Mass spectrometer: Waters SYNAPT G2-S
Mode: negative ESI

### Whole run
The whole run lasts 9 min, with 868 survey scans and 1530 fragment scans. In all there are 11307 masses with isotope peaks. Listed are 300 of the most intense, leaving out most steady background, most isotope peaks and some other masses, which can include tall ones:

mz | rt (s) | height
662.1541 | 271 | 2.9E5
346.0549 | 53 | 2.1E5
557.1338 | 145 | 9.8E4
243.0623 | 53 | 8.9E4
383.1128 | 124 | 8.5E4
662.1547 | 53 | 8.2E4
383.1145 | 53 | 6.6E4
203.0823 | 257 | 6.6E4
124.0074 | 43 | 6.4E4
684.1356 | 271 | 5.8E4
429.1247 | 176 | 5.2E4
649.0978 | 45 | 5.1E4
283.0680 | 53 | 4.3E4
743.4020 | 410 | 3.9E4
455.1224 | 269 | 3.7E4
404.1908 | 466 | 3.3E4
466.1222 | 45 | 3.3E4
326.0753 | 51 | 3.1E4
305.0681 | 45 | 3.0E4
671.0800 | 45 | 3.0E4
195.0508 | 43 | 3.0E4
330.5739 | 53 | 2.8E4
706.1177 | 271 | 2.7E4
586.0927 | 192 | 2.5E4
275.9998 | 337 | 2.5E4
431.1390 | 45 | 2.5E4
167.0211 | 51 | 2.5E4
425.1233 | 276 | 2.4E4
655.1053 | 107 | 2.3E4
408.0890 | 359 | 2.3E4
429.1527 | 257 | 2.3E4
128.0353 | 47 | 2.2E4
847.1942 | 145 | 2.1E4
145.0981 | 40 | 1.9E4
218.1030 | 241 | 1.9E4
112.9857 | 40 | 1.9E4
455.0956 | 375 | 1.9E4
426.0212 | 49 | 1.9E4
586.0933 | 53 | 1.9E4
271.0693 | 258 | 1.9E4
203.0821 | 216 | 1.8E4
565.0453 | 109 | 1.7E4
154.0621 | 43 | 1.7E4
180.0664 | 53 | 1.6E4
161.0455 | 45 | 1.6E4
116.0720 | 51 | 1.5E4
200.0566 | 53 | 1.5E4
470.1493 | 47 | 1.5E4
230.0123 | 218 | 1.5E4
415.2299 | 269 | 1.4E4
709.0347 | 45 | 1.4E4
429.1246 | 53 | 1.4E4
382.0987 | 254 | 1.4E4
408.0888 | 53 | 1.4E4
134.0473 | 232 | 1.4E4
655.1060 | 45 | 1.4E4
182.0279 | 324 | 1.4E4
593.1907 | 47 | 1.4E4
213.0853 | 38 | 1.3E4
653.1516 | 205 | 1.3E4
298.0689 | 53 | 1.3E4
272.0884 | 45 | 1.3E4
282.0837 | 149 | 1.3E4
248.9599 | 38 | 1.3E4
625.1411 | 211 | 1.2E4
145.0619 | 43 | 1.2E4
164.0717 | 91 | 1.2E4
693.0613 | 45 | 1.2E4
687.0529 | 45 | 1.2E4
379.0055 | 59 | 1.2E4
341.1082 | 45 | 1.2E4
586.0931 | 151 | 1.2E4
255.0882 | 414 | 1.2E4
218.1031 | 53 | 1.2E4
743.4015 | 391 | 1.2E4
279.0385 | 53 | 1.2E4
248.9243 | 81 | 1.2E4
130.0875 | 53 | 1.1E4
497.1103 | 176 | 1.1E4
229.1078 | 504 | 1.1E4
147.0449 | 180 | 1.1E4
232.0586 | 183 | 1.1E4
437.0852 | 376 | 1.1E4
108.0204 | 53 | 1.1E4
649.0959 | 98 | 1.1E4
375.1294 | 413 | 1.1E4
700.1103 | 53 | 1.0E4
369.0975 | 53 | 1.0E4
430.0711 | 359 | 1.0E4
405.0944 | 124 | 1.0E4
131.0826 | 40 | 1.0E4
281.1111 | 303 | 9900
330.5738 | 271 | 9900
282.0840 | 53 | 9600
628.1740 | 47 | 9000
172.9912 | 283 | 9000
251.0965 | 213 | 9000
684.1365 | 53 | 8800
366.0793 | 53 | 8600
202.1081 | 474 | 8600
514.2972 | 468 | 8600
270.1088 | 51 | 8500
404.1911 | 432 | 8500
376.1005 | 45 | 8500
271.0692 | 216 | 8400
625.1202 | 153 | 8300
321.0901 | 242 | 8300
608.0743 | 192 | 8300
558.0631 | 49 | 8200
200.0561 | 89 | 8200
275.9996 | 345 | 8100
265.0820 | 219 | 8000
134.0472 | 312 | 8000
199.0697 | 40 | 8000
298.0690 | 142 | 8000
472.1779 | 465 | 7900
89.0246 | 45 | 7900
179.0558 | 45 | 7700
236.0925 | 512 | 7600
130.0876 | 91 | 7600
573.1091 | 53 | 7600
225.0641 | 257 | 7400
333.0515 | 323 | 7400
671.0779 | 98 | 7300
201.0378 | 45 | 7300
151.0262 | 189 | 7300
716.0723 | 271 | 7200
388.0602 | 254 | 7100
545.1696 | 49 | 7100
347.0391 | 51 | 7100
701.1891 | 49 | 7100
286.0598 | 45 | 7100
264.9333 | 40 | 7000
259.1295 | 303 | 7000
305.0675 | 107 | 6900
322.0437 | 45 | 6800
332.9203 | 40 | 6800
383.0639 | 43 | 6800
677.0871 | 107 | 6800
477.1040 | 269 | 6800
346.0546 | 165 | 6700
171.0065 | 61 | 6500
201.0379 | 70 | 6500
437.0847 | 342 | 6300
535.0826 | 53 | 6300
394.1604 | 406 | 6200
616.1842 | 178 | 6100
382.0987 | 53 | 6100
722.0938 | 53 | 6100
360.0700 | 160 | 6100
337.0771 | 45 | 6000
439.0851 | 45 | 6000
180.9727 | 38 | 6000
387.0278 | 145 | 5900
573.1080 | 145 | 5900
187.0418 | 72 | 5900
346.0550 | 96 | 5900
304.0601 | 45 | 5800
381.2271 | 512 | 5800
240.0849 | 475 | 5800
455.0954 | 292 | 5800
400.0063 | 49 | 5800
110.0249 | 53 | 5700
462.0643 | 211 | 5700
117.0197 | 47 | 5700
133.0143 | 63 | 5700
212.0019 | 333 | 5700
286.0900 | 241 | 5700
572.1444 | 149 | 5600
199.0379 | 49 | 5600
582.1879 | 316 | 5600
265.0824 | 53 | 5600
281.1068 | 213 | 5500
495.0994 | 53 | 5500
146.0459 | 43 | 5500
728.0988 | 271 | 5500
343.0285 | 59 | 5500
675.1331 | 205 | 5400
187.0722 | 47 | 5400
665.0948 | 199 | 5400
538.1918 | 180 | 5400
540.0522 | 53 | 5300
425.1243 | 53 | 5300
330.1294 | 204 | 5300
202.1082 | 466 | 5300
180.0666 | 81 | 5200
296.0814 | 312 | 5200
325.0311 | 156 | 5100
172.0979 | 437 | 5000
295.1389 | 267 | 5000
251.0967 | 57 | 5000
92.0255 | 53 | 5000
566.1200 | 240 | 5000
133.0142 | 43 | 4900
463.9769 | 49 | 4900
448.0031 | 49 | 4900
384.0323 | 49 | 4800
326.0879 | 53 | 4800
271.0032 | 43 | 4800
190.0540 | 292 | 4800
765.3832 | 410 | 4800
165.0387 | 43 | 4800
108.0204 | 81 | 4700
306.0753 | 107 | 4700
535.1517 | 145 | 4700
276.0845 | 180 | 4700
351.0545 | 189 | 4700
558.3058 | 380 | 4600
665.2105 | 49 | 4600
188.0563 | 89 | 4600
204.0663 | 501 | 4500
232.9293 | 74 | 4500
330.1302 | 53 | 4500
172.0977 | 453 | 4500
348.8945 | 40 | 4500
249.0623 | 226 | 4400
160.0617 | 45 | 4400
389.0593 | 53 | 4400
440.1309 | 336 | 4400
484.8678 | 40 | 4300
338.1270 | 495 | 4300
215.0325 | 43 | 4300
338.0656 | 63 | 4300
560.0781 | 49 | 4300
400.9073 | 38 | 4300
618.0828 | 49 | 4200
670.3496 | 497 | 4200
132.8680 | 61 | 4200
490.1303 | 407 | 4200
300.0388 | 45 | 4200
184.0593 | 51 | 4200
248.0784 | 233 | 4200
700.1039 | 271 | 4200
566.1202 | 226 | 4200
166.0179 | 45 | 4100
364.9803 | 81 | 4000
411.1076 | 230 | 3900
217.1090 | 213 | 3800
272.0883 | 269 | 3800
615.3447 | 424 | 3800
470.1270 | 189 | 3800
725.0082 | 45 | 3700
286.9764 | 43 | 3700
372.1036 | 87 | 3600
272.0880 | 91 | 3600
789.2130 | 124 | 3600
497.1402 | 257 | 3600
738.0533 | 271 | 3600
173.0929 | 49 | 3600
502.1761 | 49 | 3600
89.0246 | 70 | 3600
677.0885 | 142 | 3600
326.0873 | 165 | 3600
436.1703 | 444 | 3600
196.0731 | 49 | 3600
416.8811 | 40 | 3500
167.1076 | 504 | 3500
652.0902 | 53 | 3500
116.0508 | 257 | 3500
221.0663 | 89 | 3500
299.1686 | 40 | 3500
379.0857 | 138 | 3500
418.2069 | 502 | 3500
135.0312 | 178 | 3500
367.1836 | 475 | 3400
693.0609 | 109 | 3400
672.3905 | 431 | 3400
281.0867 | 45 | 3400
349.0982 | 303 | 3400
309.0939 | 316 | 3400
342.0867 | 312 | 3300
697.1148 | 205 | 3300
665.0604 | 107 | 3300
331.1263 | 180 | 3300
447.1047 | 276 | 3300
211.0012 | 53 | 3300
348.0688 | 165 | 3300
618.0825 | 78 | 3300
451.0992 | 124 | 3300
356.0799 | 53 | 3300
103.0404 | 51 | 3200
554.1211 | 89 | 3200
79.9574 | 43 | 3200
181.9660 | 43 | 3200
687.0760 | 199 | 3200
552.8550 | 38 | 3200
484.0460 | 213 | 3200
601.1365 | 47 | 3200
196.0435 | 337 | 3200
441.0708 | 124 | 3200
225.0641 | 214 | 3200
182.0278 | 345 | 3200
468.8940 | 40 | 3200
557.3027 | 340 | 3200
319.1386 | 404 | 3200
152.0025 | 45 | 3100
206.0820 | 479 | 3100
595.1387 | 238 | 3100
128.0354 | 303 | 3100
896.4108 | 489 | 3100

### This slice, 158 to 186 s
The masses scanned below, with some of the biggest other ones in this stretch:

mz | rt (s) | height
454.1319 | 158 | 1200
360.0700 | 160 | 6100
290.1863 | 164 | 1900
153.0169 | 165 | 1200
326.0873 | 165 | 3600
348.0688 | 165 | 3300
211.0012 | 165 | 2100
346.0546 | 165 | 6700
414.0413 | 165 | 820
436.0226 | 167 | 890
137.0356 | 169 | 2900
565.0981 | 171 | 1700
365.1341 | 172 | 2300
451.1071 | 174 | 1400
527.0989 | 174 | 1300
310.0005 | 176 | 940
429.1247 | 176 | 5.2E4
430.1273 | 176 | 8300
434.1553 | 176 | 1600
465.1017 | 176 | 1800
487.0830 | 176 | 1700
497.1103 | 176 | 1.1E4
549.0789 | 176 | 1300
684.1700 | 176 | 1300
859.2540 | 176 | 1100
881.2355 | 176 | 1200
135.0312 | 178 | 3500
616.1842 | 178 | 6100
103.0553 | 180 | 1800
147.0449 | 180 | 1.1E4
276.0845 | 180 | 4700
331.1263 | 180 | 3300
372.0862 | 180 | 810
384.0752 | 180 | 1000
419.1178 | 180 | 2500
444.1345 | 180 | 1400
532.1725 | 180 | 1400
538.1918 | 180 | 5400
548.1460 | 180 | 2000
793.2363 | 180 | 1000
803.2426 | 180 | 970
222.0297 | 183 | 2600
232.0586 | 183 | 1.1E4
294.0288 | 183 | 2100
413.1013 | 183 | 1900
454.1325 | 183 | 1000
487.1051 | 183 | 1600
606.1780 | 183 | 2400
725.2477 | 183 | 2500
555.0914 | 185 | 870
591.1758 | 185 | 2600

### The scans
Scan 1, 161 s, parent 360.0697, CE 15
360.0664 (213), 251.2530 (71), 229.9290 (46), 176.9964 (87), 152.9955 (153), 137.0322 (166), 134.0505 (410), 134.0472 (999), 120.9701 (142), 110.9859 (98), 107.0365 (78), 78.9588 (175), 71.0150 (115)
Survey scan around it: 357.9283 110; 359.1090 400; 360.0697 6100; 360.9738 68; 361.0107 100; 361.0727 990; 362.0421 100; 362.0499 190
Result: No confident formula. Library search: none.

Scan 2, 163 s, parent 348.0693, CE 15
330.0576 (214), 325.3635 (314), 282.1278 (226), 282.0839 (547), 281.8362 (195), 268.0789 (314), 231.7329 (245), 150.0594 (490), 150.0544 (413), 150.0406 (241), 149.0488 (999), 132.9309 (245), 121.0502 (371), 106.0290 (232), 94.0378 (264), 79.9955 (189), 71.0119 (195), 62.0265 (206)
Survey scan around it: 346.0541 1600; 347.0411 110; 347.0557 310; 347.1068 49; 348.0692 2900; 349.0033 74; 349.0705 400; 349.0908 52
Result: Best ion formula, uncertain: C14H15NNaO8-. Another ion of the same compound would help confirm this.

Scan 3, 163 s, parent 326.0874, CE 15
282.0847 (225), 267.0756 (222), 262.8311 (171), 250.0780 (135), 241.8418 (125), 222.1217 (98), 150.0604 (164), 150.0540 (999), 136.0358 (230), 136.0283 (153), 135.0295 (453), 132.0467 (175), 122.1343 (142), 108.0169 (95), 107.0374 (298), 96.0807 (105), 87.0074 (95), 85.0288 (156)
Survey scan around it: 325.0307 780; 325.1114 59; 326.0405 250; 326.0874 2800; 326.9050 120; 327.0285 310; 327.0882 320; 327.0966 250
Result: [M-H]- of C14H17NO8; a weak lead is Acetaminophen glucuronide, CC(=O)Nc1ccc(OC2OC(C(=O)O)C(O)C(O)C2O)cc1 or something close to it. Estimated probability 0.54. Likely class: Organooxygen compounds.
Structure candidates for C14H17NO8 [M-H]-, most likely first: Acetaminophen glucuronide, CC(=O)Nc1ccc(OC2OC(C(=O)O)C(O)C(O)C2O)cc1, p=0.32; CC(=O)Nc1ccccc1OC1OC(C(=O)O)C(O)C(O)C1O, p=0.06; not listed, p=0.62
Peaks: 85.0288 C4H5O2-; 107.0374 C6H5NO-•; 132.0467 C8H6NO-; 135.0295 C4H7O5-; 267.0756 C12H13NO6-•

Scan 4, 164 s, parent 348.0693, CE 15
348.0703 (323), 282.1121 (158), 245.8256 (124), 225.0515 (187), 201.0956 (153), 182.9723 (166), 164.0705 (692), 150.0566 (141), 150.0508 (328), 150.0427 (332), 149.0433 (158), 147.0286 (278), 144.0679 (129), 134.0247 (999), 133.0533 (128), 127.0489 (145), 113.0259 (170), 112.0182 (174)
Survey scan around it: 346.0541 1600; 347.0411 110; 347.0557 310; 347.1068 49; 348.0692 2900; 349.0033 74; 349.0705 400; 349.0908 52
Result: Appears at about the same time as scan 3, and together they fit one molecule, C14H17NO8, as [M-H]- there and [M+Na-2H]- here. That would make the ion C14H15NNaO8-.
Peaks: 113.0259 C6H4NNa-•; 133.0533 C8H7NO-•; 134.0247 C7H4NO2-; 144.0679 C6H10NO3-; 147.0286 C3H8NaO5-; 150.0566 C8H8NO2-; 164.0705 C7H11NNaO2-; 348.0703 C14H15NNaO8- (precursor)

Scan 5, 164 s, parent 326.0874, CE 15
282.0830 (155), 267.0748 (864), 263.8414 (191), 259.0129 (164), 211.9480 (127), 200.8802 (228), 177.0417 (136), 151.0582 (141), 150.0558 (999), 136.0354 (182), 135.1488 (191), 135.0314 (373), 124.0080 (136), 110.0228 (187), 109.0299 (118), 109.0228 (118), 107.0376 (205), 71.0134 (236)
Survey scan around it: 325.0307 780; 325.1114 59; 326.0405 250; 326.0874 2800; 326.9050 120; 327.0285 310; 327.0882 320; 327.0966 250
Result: [M-H]- of C14H17NO8; a weak lead is Acetaminophen glucuronide, CC(=O)Nc1ccc(OC2OC(C(=O)O)C(O)C(O)C2O)cc1 or something close to it. Estimated probability 0.52.
Structure candidates for C14H17NO8 [M-H]-, most likely first: Acetaminophen glucuronide, CC(=O)Nc1ccc(OC2OC(C(=O)O)C(O)C(O)C2O)cc1, p=0.24; CC(=O)Nc1ccc(OC(=O)C2OC(O)C(O)C(O)C2O)cc1, p=0.06; Cc1ccc(OC2OC(C(=O)O)C(O)C(O)C2O)c(NC=O)c1, p=0.03; not listed, p=0.67
Peaks: 71.0134 C3H3O2-; 107.0376 C6H5NO-•; 109.0299 C6H5O2-; 150.0558 C8H8NO2-; 177.0417 C6H9O6-; 267.0748 C12H13NO6-•

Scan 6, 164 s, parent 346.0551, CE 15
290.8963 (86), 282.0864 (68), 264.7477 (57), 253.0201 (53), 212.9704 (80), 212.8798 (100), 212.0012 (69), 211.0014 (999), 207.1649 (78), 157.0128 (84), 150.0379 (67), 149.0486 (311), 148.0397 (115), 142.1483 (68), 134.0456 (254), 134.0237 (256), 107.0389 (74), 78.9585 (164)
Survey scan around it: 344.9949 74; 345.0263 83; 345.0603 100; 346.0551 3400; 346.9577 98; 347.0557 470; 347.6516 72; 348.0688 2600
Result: Composition C10H13N5O7P-; not identified further. Estimated probability 1.00.
Peaks: 78.9585 O3P-; 134.0456 C4H8NO4-

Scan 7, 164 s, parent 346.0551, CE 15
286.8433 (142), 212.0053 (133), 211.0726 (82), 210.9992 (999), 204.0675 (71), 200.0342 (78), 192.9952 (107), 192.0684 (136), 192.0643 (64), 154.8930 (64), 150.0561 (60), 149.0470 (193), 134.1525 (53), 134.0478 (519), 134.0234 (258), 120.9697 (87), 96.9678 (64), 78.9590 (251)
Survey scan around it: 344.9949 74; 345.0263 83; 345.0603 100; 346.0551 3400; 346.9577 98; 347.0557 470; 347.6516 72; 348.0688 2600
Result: Composition C10H13N5O7P-; not identified further.

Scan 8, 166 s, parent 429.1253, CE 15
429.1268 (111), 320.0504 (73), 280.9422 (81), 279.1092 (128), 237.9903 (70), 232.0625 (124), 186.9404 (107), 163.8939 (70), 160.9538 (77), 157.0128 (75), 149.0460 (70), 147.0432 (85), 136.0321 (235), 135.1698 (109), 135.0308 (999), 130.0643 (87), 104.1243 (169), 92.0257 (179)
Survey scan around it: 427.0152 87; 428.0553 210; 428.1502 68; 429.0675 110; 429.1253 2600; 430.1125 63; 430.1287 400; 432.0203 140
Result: Likely formula C16H22N4O10 ([M-H]-, ion C16H21N4O10-). Estimated probability 0.92. Likely class: Purine nucleosides. A better scan would help confirm this.
Peaks: 92.0257 C4H2N3-; 232.0625 C12H10NO4-; 429.1268 C16H21N4O10- (precursor)

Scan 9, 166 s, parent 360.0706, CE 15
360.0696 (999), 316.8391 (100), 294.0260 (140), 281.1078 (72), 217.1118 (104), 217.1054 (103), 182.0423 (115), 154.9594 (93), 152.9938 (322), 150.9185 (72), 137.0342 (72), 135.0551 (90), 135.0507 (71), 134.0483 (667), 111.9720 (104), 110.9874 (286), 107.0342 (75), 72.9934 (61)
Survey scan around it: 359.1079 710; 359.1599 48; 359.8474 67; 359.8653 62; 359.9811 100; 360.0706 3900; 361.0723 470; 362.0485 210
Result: [M-H]- of C11H16N5O7P; best candidate, uncertain: COP(=O)(O)OCC1OC(n2cnc3c(N)ncnc32)C(O)C1O. Estimated probability 0.58.
Peaks: 72.9934 C2HO3-; 107.0342 C3H7O4-; 294.0260 C6H9N5O7P- (C5H6 lost); 360.0696 C11H15N5O7P- (precursor)

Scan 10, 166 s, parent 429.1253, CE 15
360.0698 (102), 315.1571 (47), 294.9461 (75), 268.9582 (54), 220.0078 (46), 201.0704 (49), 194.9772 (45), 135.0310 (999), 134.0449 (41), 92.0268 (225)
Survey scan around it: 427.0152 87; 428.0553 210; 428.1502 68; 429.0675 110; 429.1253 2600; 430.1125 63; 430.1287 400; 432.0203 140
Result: Likely formula C16H22N4O10 ([M-H]-, ion C16H21N4O10-). Estimated probability 0.92. Likely class: Purine nucleosides.
Peaks: 92.0268 C6H4O-•; 360.0698 C12H14N3O10- (C4H7N lost)

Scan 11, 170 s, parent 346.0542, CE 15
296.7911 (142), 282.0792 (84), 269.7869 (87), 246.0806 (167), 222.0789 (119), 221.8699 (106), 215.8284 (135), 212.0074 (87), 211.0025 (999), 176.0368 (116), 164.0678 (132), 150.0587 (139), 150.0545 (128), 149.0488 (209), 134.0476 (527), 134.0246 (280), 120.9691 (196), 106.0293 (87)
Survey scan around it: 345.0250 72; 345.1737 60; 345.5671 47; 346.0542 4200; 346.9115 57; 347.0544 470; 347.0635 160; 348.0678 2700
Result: Best ion formula, uncertain: C10H13N5O7P-. Estimated probability 0.90.
Peaks: 106.0293 C6H4NO-; 120.9691 C2H2O4P-; 134.0476 C5H4N5-; 164.0678 C4H10N3O4-

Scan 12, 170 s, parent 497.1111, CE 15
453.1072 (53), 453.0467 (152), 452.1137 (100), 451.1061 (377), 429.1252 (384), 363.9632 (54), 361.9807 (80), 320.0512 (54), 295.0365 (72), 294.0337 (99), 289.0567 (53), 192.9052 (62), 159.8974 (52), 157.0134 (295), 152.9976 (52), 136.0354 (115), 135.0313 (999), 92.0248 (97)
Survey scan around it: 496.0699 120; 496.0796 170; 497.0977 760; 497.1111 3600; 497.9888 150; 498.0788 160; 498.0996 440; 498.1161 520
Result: Comes out with scan 8, and together they fit one molecule, C16H22N4O10, as [M-H]- there and [M-H+HCOONa]- here. That would make the ion C17H22N4NaO12-.
Peaks: 92.0248 C4H2N3-; 294.0337 C9H9N3NaO7-; 451.1061 C16H20N4NaO10- (CH2O2 lost)

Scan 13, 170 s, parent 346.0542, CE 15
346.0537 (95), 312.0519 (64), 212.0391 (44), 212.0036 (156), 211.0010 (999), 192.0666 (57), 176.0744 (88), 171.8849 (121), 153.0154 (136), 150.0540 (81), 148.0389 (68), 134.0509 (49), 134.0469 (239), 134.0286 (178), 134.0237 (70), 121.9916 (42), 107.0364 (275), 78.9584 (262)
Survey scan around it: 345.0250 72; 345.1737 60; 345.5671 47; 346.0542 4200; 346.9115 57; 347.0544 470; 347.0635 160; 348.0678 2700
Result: Composition C10H13N5O7P-; not identified further. Estimated probability 1.00.
Peaks: 78.9584 O3P-; 107.0364 C4H3N4-; 346.0537 C10H13N5O7P- (precursor)

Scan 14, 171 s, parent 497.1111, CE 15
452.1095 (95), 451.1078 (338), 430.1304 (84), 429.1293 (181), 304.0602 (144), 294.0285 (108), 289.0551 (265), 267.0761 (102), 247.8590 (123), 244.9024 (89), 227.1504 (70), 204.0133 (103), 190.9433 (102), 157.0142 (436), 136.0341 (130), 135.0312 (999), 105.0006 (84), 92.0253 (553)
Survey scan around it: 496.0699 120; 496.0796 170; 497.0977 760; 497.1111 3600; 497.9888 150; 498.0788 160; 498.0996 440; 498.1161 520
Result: Elutes with scan 8, and the two masses fit one molecule, C16H22N4O10, as [M-H]- there and [M-H+HCOONa]- here. That would make the ion C17H22N4NaO12-.
Peaks: 92.0253 C4H2N3-; 204.0133 C4H7NNaO7-; 429.1293 C16H21N4O10- (CHNaO2 lost); 451.1078 C16H20N4NaO10- (CH2O2 lost)

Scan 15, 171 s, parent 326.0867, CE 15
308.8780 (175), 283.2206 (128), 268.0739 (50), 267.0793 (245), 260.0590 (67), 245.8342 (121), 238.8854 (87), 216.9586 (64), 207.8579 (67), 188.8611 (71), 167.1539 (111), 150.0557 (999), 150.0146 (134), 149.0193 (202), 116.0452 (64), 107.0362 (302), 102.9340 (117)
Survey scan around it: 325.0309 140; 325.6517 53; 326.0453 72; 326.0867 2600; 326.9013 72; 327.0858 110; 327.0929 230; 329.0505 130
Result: [M-H]- of C14H17NO8; a weak lead is Acetaminophen glucuronide, CC(=O)Nc1ccc(OC2OC(C(=O)O)C(O)C(O)C2O)cc1 or something close to it. Estimated probability 0.67.
Structure candidates for C14H17NO8 [M-H]-, most likely first: Acetaminophen glucuronide, CC(=O)Nc1ccc(OC2OC(C(=O)O)C(O)C(O)C2O)cc1, p=0.30; not listed, p=0.70
Peaks: 107.0362 C3H7O4-; 150.0557 C8H8NO2-

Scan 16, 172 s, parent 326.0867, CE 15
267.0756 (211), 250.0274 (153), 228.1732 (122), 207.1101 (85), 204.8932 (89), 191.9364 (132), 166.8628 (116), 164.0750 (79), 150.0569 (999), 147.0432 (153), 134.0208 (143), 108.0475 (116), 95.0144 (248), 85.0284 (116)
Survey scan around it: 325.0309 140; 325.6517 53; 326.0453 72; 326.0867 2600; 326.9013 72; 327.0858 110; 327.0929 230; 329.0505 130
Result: [M-H]- of C14H17NO8; a weak lead is Acetaminophen glucuronide, CC(=O)Nc1ccc(OC2OC(C(=O)O)C(O)C(O)C2O)cc1 or something close to it. Estimated probability 0.67.
Structure candidates for C14H17NO8 [M-H]-, most likely first: Acetaminophen glucuronide, CC(=O)Nc1ccc(OC2OC(C(=O)O)C(O)C(O)C2O)cc1, p=0.10; CC(=O)Nc1ccccc1OC1OC(C(=O)O)C(O)C(O)C1O, p=0.04; not listed, p=0.86
Peaks: 95.0144 C5H3O2-; 150.0569 C8H8NO2-; 267.0756 C12H13NO6-•

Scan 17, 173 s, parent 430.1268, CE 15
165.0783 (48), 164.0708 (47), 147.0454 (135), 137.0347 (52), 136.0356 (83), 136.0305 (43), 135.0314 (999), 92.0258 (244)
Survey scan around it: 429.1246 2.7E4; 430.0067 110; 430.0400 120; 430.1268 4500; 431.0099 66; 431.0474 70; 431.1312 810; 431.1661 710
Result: Likely formula C16H22N4O10 ([M-H]-, ion C16H21N4O10-). The selected precursor is its M+1 isotope peak. Estimated probability 0.88.

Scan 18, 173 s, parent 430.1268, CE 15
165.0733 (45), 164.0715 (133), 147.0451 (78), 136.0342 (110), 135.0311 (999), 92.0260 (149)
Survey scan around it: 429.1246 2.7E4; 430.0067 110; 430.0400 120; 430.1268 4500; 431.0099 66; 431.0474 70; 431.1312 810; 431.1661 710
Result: Likely formula C16H22N4O10 ([M-H]-, ion C16H21N4O10-). The selected precursor is its M+1 isotope peak. Estimated probability 0.88.

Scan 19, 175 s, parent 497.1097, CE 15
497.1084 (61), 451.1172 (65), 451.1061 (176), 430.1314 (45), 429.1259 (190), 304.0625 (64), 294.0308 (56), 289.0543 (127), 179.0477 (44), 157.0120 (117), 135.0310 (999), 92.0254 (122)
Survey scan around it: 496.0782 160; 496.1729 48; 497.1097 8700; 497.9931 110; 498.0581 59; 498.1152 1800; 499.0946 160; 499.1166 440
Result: Elutes with scan 8, and the two masses fit one molecule, C16H22N4O10, as [M-H]- there and [M-H+HCOONa]- here. The ion is then C17H22N4NaO12-.
Peaks: 92.0254 C4H2N3-; 157.0120 C4H6NaO5-; 304.0625 C6H14N3O11-; 451.1061 C16H20N4NaO10- (CH2O2 lost)

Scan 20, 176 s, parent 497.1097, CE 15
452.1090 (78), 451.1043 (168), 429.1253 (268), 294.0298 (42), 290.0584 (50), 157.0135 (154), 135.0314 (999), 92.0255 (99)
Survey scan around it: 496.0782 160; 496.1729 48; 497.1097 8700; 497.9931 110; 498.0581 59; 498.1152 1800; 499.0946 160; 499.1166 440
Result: Appears at about the same time as scan 8, and the two masses fit one molecule, C16H22N4O10, as [M-H]- there and [M-H+HCOONa]- here. That would make the ion C17H22N4NaO12-.
Peaks: 92.0255 C4H2N3-; 135.0314 C5H3N4O-

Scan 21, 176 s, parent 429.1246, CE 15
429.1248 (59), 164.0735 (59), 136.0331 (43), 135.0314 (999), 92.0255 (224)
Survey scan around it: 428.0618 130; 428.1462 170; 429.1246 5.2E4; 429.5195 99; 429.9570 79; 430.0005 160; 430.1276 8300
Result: Likely formula C16H22N4O10 ([M-H]-, ion C16H21N4O10-). Estimated probability 0.99. Likely class: Purine nucleosides.
Structure candidates for C16H22N4O10 [M-H]-, most likely first: O=c1[nH]cnc2c1ncn2C1OC(CO)C(OC2OC(CO)C(O)C(O)C2O)C1O, p=0.10; not listed, p=0.90
Peaks: 92.0255 C4H2N3-; 135.0314 C5H3N4O-; 429.1248 C16H21N4O10- (precursor)

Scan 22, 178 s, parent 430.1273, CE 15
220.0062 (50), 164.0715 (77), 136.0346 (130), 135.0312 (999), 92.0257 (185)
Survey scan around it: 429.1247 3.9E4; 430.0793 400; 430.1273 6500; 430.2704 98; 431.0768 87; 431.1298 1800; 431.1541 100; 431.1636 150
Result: Likely formula C16H22N4O10 ([M-H]-, ion C16H21N4O10-). Estimated probability 0.92. Likely class: Purine nucleosides. The selected precursor is its M+1 isotope peak.

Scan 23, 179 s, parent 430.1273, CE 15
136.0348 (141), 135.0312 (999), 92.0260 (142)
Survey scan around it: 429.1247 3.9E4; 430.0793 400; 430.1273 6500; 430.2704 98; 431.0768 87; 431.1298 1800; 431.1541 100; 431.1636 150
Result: Likely formula C16H22N4O10 ([M-H]-, ion C16H21N4O10-). Estimated probability 0.92. Likely class: Purine nucleosides. The selected precursor is its M+1 isotope peak.

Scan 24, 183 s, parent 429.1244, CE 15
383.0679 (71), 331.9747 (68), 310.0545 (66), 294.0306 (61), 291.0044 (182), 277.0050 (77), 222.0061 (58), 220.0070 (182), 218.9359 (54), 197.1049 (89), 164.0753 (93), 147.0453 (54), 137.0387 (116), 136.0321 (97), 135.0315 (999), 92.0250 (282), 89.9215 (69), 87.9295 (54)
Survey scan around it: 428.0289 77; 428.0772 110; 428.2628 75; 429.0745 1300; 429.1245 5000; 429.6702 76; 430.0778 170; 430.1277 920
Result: Likely formula C16H22N4O10 ([M-H]-, ion C16H21N4O10-). Estimated probability 0.92. Likely class: Purine nucleosides. A better scan would help confirm this.
Peaks: 92.0250 C4H2N3-; 135.0315 C5H3N4O-; 147.0453 C9H7O2-; 277.0050 C6H5N4O9-; 310.0545 C8H12N3O10-

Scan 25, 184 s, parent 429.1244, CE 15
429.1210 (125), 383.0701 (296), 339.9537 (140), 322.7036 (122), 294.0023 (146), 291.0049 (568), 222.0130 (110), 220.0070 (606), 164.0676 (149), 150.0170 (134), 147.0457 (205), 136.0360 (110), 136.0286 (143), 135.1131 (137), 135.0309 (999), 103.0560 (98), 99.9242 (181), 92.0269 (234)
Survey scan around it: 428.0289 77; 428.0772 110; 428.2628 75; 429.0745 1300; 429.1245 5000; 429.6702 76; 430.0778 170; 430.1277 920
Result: Likely formula C16H22N4O10 ([M-H]-, ion C16H21N4O10-). Estimated probability 0.92. Likely class: Purine nucleosides. A better scan would help confirm this.
Peaks: 92.0269 C6H4O-•; 103.0560 C8H7-; 135.1131 C5H15N2O2-; 136.0286 C6H4N2O2-•; 147.0457 C9H7O2-; 164.0676 C4H10N3O4-

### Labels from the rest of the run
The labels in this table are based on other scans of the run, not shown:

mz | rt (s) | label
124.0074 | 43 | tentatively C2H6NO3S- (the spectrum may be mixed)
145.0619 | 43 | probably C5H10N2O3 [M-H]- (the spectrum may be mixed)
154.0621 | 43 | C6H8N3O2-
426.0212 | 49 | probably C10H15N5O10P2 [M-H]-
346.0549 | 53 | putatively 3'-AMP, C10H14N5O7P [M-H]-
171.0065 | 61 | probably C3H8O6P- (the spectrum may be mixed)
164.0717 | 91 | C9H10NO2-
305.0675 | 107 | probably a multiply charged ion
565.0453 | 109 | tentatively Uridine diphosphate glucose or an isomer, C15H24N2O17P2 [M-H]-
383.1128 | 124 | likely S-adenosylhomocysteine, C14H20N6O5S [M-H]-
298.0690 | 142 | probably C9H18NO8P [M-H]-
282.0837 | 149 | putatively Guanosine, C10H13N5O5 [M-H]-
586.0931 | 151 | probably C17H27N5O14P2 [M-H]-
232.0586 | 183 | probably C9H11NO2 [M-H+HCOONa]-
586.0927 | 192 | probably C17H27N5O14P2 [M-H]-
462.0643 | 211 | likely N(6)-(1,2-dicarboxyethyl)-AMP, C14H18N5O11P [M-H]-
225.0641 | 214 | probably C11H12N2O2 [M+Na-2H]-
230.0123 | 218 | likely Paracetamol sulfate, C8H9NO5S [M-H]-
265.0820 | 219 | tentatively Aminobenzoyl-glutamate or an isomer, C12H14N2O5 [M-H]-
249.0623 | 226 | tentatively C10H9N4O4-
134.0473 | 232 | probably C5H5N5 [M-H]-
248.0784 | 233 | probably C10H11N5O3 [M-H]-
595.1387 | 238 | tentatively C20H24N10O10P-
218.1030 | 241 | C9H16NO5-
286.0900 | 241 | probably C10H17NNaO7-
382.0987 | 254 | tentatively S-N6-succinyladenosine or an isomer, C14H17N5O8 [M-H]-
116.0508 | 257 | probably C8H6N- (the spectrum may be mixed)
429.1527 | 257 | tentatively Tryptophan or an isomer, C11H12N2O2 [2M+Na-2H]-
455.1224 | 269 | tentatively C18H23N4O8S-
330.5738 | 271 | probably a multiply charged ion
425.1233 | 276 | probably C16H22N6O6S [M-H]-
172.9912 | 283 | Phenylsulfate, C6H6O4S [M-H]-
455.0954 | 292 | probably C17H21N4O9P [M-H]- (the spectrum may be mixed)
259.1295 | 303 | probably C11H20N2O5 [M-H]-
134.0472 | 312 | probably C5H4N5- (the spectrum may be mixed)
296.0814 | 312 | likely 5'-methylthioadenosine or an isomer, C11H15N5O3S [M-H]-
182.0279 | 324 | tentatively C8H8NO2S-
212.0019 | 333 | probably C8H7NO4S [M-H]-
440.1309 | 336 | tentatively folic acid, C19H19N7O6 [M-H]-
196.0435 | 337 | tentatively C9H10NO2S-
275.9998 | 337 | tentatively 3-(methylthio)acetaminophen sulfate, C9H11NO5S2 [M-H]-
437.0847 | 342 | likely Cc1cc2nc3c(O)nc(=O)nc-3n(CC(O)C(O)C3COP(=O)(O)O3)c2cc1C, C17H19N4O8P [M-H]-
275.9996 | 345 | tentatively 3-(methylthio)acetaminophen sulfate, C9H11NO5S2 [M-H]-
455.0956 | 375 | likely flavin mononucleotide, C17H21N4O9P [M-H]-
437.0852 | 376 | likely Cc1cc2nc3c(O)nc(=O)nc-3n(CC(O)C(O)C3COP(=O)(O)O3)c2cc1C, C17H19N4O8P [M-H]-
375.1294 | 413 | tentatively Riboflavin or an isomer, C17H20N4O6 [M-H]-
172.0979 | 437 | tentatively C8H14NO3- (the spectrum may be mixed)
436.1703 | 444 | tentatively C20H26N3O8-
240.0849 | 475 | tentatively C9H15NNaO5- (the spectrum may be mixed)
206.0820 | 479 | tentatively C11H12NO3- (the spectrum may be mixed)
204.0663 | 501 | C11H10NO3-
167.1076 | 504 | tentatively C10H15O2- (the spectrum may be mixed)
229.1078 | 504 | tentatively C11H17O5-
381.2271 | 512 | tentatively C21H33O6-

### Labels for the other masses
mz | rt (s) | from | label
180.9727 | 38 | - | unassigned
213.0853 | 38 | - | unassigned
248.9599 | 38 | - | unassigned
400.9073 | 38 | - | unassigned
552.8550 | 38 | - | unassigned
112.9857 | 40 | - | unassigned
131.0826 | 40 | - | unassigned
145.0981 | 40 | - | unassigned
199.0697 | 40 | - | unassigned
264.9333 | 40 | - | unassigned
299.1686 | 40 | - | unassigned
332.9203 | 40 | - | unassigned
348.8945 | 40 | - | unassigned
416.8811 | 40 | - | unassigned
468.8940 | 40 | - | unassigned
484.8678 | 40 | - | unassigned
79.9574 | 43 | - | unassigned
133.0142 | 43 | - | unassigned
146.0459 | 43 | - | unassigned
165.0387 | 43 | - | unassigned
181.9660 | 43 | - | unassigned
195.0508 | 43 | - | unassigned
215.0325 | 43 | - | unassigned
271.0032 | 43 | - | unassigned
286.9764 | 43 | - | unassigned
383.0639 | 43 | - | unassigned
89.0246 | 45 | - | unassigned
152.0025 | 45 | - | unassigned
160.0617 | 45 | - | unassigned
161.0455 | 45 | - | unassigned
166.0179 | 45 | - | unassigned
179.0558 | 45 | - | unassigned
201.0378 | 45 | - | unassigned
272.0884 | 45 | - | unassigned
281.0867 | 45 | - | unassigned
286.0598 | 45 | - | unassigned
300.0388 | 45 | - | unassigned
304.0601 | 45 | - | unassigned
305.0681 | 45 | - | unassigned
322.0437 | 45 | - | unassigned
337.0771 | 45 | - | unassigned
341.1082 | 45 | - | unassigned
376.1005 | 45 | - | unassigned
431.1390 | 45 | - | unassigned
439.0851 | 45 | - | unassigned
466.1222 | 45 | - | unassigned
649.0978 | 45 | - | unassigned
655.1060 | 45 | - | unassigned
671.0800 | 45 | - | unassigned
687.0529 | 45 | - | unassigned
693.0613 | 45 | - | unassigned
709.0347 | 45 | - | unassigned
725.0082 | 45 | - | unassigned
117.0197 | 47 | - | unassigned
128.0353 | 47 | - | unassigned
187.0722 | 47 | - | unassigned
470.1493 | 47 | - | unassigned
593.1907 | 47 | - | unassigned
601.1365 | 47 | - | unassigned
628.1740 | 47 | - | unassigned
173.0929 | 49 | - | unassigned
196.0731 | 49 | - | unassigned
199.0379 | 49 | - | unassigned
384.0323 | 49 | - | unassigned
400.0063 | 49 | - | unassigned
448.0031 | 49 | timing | probably [M+Na-2H]- of the molecule that gives 426.0212 (C10H15N5O10P2)
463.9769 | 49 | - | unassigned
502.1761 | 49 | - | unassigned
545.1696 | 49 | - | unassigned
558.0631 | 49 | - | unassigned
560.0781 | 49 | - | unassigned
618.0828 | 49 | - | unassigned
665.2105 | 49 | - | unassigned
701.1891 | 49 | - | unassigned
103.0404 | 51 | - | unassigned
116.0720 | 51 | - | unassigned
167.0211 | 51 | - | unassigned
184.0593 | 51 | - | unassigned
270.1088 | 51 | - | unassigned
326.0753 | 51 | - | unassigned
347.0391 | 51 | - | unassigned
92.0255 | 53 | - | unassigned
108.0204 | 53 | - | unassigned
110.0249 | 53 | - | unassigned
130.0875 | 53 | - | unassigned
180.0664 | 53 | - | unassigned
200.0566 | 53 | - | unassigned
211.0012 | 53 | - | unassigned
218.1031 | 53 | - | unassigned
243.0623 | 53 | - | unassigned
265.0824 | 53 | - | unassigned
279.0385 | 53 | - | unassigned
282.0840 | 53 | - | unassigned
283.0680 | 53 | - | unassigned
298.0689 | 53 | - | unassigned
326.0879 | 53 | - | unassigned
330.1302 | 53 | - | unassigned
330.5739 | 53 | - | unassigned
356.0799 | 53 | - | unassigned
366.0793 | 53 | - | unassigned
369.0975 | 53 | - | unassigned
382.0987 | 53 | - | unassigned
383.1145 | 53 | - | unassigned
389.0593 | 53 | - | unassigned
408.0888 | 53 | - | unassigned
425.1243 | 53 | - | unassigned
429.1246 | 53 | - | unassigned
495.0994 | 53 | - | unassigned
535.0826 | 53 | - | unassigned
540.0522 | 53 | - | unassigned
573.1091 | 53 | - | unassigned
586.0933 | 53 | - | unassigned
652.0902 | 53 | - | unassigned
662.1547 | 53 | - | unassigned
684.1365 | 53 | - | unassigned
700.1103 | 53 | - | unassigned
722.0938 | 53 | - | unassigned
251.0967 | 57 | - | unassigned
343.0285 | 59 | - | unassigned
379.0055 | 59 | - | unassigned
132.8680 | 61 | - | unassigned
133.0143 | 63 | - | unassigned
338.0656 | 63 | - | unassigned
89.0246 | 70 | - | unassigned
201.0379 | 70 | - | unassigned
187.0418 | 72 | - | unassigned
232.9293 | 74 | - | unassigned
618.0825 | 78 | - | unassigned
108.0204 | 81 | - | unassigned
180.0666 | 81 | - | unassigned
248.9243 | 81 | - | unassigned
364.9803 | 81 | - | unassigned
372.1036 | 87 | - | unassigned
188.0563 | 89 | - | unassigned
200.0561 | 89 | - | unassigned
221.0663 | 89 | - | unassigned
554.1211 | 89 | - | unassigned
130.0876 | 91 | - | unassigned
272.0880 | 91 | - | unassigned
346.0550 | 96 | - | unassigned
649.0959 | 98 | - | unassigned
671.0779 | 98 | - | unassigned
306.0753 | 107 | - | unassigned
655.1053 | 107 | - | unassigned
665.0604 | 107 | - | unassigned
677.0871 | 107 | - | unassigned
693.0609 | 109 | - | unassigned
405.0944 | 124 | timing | probably [M+Na-2H]- of the molecule that gives 383.1128 (likely S-adenosylhomocysteine)
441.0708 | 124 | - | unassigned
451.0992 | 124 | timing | probably [M-H+HCOONa]- of the molecule that gives 383.1128 (likely S-adenosylhomocysteine)
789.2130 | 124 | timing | probably [2M+Na-2H]- of the molecule that gives 383.1128 (likely S-adenosylhomocysteine)
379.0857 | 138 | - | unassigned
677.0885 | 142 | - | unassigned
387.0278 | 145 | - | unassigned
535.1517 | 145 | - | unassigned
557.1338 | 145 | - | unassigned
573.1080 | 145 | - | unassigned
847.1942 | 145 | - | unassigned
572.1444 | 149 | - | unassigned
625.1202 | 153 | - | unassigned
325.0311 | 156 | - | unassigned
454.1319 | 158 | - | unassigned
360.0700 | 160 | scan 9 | tentatively COP(=O)(O)OCC1OC(n2cnc3c(N)ncnc32)C(O)C1O, C11H16N5O7P [M-H]-
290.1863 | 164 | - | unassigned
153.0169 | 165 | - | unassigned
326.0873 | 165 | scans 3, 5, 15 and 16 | tentatively Acetaminophen glucuronide or an isomer, C14H17NO8 [M-H]-
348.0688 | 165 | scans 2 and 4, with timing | probably [M+Na-2H]- of the molecule that gives 326.0873 (tentatively Acetaminophen glucuronide or an isomer)
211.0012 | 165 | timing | probably an in-source fragment of the molecule that gives 346.0546 (C10H13N5O7P-)
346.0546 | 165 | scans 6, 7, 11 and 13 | C10H13N5O7P-
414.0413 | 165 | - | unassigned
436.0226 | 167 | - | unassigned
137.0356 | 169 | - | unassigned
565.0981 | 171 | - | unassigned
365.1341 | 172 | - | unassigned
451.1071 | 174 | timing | probably [M+Na-2H]- of the molecule that gives 429.1247 (C16H22N4O10)
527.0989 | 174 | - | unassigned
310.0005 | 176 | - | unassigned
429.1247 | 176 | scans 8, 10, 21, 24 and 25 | probably C16H22N4O10 [M-H]-
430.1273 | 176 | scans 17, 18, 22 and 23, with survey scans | probably an isotope peak of 429.1247
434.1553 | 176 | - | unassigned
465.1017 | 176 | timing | probably [M+Cl]- of the molecule that gives 429.1247 (C16H22N4O10)
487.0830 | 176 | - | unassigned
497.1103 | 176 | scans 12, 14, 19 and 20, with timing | probably [M-H+HCOONa]- of the molecule that gives 429.1247 (C16H22N4O10)
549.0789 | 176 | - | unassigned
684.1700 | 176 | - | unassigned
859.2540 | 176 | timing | probably [2M-H]- of the molecule that gives 429.1247 (C16H22N4O10)
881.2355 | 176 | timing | probably [2M+Na-2H]- of the molecule that gives 429.1247 (C16H22N4O10)
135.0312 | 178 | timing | probably an in-source fragment of the molecule that gives 429.1247 (C16H22N4O10)
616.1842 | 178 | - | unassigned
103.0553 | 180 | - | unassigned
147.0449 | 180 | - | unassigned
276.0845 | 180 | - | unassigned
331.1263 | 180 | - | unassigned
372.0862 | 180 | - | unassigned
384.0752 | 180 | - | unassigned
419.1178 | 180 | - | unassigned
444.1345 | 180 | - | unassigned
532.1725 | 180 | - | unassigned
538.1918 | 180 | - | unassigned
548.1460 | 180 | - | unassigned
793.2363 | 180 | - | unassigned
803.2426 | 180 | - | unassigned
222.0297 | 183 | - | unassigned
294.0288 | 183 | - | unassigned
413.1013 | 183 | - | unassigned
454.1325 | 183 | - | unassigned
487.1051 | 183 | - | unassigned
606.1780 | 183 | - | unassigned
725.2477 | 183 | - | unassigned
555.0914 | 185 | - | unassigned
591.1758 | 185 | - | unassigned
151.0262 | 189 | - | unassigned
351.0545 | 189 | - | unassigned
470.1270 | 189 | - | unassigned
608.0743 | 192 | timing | probably [M+Na-2H]- of the molecule that gives 586.0927 (C17H27N5O14P2)
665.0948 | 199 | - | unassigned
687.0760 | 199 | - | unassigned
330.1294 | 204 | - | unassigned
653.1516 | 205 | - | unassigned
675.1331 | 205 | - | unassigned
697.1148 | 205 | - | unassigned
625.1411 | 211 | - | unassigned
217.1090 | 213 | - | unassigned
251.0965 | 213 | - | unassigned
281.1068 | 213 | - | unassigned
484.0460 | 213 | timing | probably [M+Na-2H]- of the molecule that gives 462.0643 (likely N(6)-(1,2-dicarboxyethyl)-AMP)
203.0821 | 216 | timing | probably [M-H]- of the molecule that gives 225.0641 (C11H12N2O2)
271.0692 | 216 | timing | probably [M-H+HCOONa]- of the molecule that gives 225.0641 (C11H12N2O2)
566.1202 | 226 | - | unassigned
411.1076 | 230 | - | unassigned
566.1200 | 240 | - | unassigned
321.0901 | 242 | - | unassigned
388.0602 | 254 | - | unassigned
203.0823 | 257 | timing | probably [M-H]- of the molecule that gives 429.1527 (tentatively Tryptophan or an isomer)
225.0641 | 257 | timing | probably [M+Na-2H]- of the molecule that gives 429.1527 (tentatively Tryptophan or an isomer)
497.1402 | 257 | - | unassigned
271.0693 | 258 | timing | probably [M-H+HCOONa]- of the molecule that gives 429.1527 (tentatively Tryptophan or an isomer)
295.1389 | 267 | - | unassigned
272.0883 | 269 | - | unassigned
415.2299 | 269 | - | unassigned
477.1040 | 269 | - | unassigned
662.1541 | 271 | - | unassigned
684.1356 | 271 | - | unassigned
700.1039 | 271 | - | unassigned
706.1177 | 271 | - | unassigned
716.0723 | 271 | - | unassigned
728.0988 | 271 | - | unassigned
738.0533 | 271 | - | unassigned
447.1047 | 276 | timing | probably [M+Na-2H]- of the molecule that gives 425.1233 (C16H22N6O6S)
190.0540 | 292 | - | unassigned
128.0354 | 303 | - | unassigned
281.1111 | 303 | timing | probably [M+Na-2H]- of the molecule that gives 259.1295 (C11H20N2O5)
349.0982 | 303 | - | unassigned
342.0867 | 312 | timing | probably [M+HCOO]- of the molecule that gives 296.0814 (likely 5'-methylthioadenosine or an isomer)
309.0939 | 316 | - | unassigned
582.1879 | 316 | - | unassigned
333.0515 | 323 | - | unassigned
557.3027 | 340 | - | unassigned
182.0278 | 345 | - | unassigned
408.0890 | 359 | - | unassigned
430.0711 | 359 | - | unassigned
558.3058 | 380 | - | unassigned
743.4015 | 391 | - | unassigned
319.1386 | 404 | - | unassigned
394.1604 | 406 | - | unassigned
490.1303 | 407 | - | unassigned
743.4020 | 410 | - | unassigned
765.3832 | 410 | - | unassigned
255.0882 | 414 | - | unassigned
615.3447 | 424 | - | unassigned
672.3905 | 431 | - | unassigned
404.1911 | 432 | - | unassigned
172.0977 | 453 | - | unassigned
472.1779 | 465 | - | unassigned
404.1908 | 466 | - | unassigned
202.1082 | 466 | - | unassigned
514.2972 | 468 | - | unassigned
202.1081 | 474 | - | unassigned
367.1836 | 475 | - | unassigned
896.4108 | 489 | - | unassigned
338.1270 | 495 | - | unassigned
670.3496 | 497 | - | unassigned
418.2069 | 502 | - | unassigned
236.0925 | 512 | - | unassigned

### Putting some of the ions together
- At 49 s, 2 masses probably come from one molecule, C10H15N5O10P2: 426.0212 [M-H]- and 448.0031 [M+Na-2H]-.
- At 124 s, 4 masses probably come from one molecule, likely S-adenosylhomocysteine (C14H20N6O5S): 383.1128 [M-H]-, 405.0944 [M+Na-2H]-, 451.0992 [M-H+HCOONa]- and 789.2130 [2M+Na-2H]-.
- At 165 s, 2 masses probably come from one molecule, tentatively Acetaminophen glucuronide or an isomer (C14H17NO8): 326.0873 [M-H]- and 348.0688 [M+Na-2H]-.
- At 176 s, 7 masses probably come from one molecule, C16H22N4O10: 429.1247 [M-H]-, 465.1017 [M+Cl]-, 451.1071 [M+Na-2H]-, 497.1103 [M-H+HCOONa]-, 859.2540 [2M-H]-, 881.2355 [2M+Na-2H]- and 135.0312 fragment.
- At 192 s, 2 masses probably come from one molecule, C17H27N5O14P2: 586.0927 [M-H]- and 608.0743 [M+Na-2H]-.
- At 211 s, 2 masses probably come from one molecule, likely N(6)-(1,2-dicarboxyethyl)-AMP (C14H18N5O11P): 462.0643 [M-H]- and 484.0460 [M+Na-2H]-.
- At 214 s, 3 masses probably come from one molecule, C11H12N2O2: 225.0641 [M+Na-2H]-, 203.0821 [M-H]- and 271.0692 [M-H+HCOONa]-.
- At 257 s, 4 masses probably come from one molecule, tentatively Tryptophan or an isomer (C11H12N2O2): 429.1527 [2M+Na-2H]-, 203.0823 [M-H]-, 225.0641 [M+Na-2H]- and 271.0693 [M-H+HCOONa]-.
- At 276 s, 2 masses probably come from one molecule, C16H22N6O6S: 425.1233 [M-H]- and 447.1047 [M+Na-2H]-.
- At 303 s, 2 masses probably come from one molecule, C11H20N2O5: 259.1295 [M-H]- and 281.1111 [M+Na-2H]-.
- At 312 s, 2 masses probably come from one molecule, likely 5'-methylthioadenosine or an isomer (C11H15N5O3S): 296.0814 [M-H]- and 342.0867 [M+HCOO]-.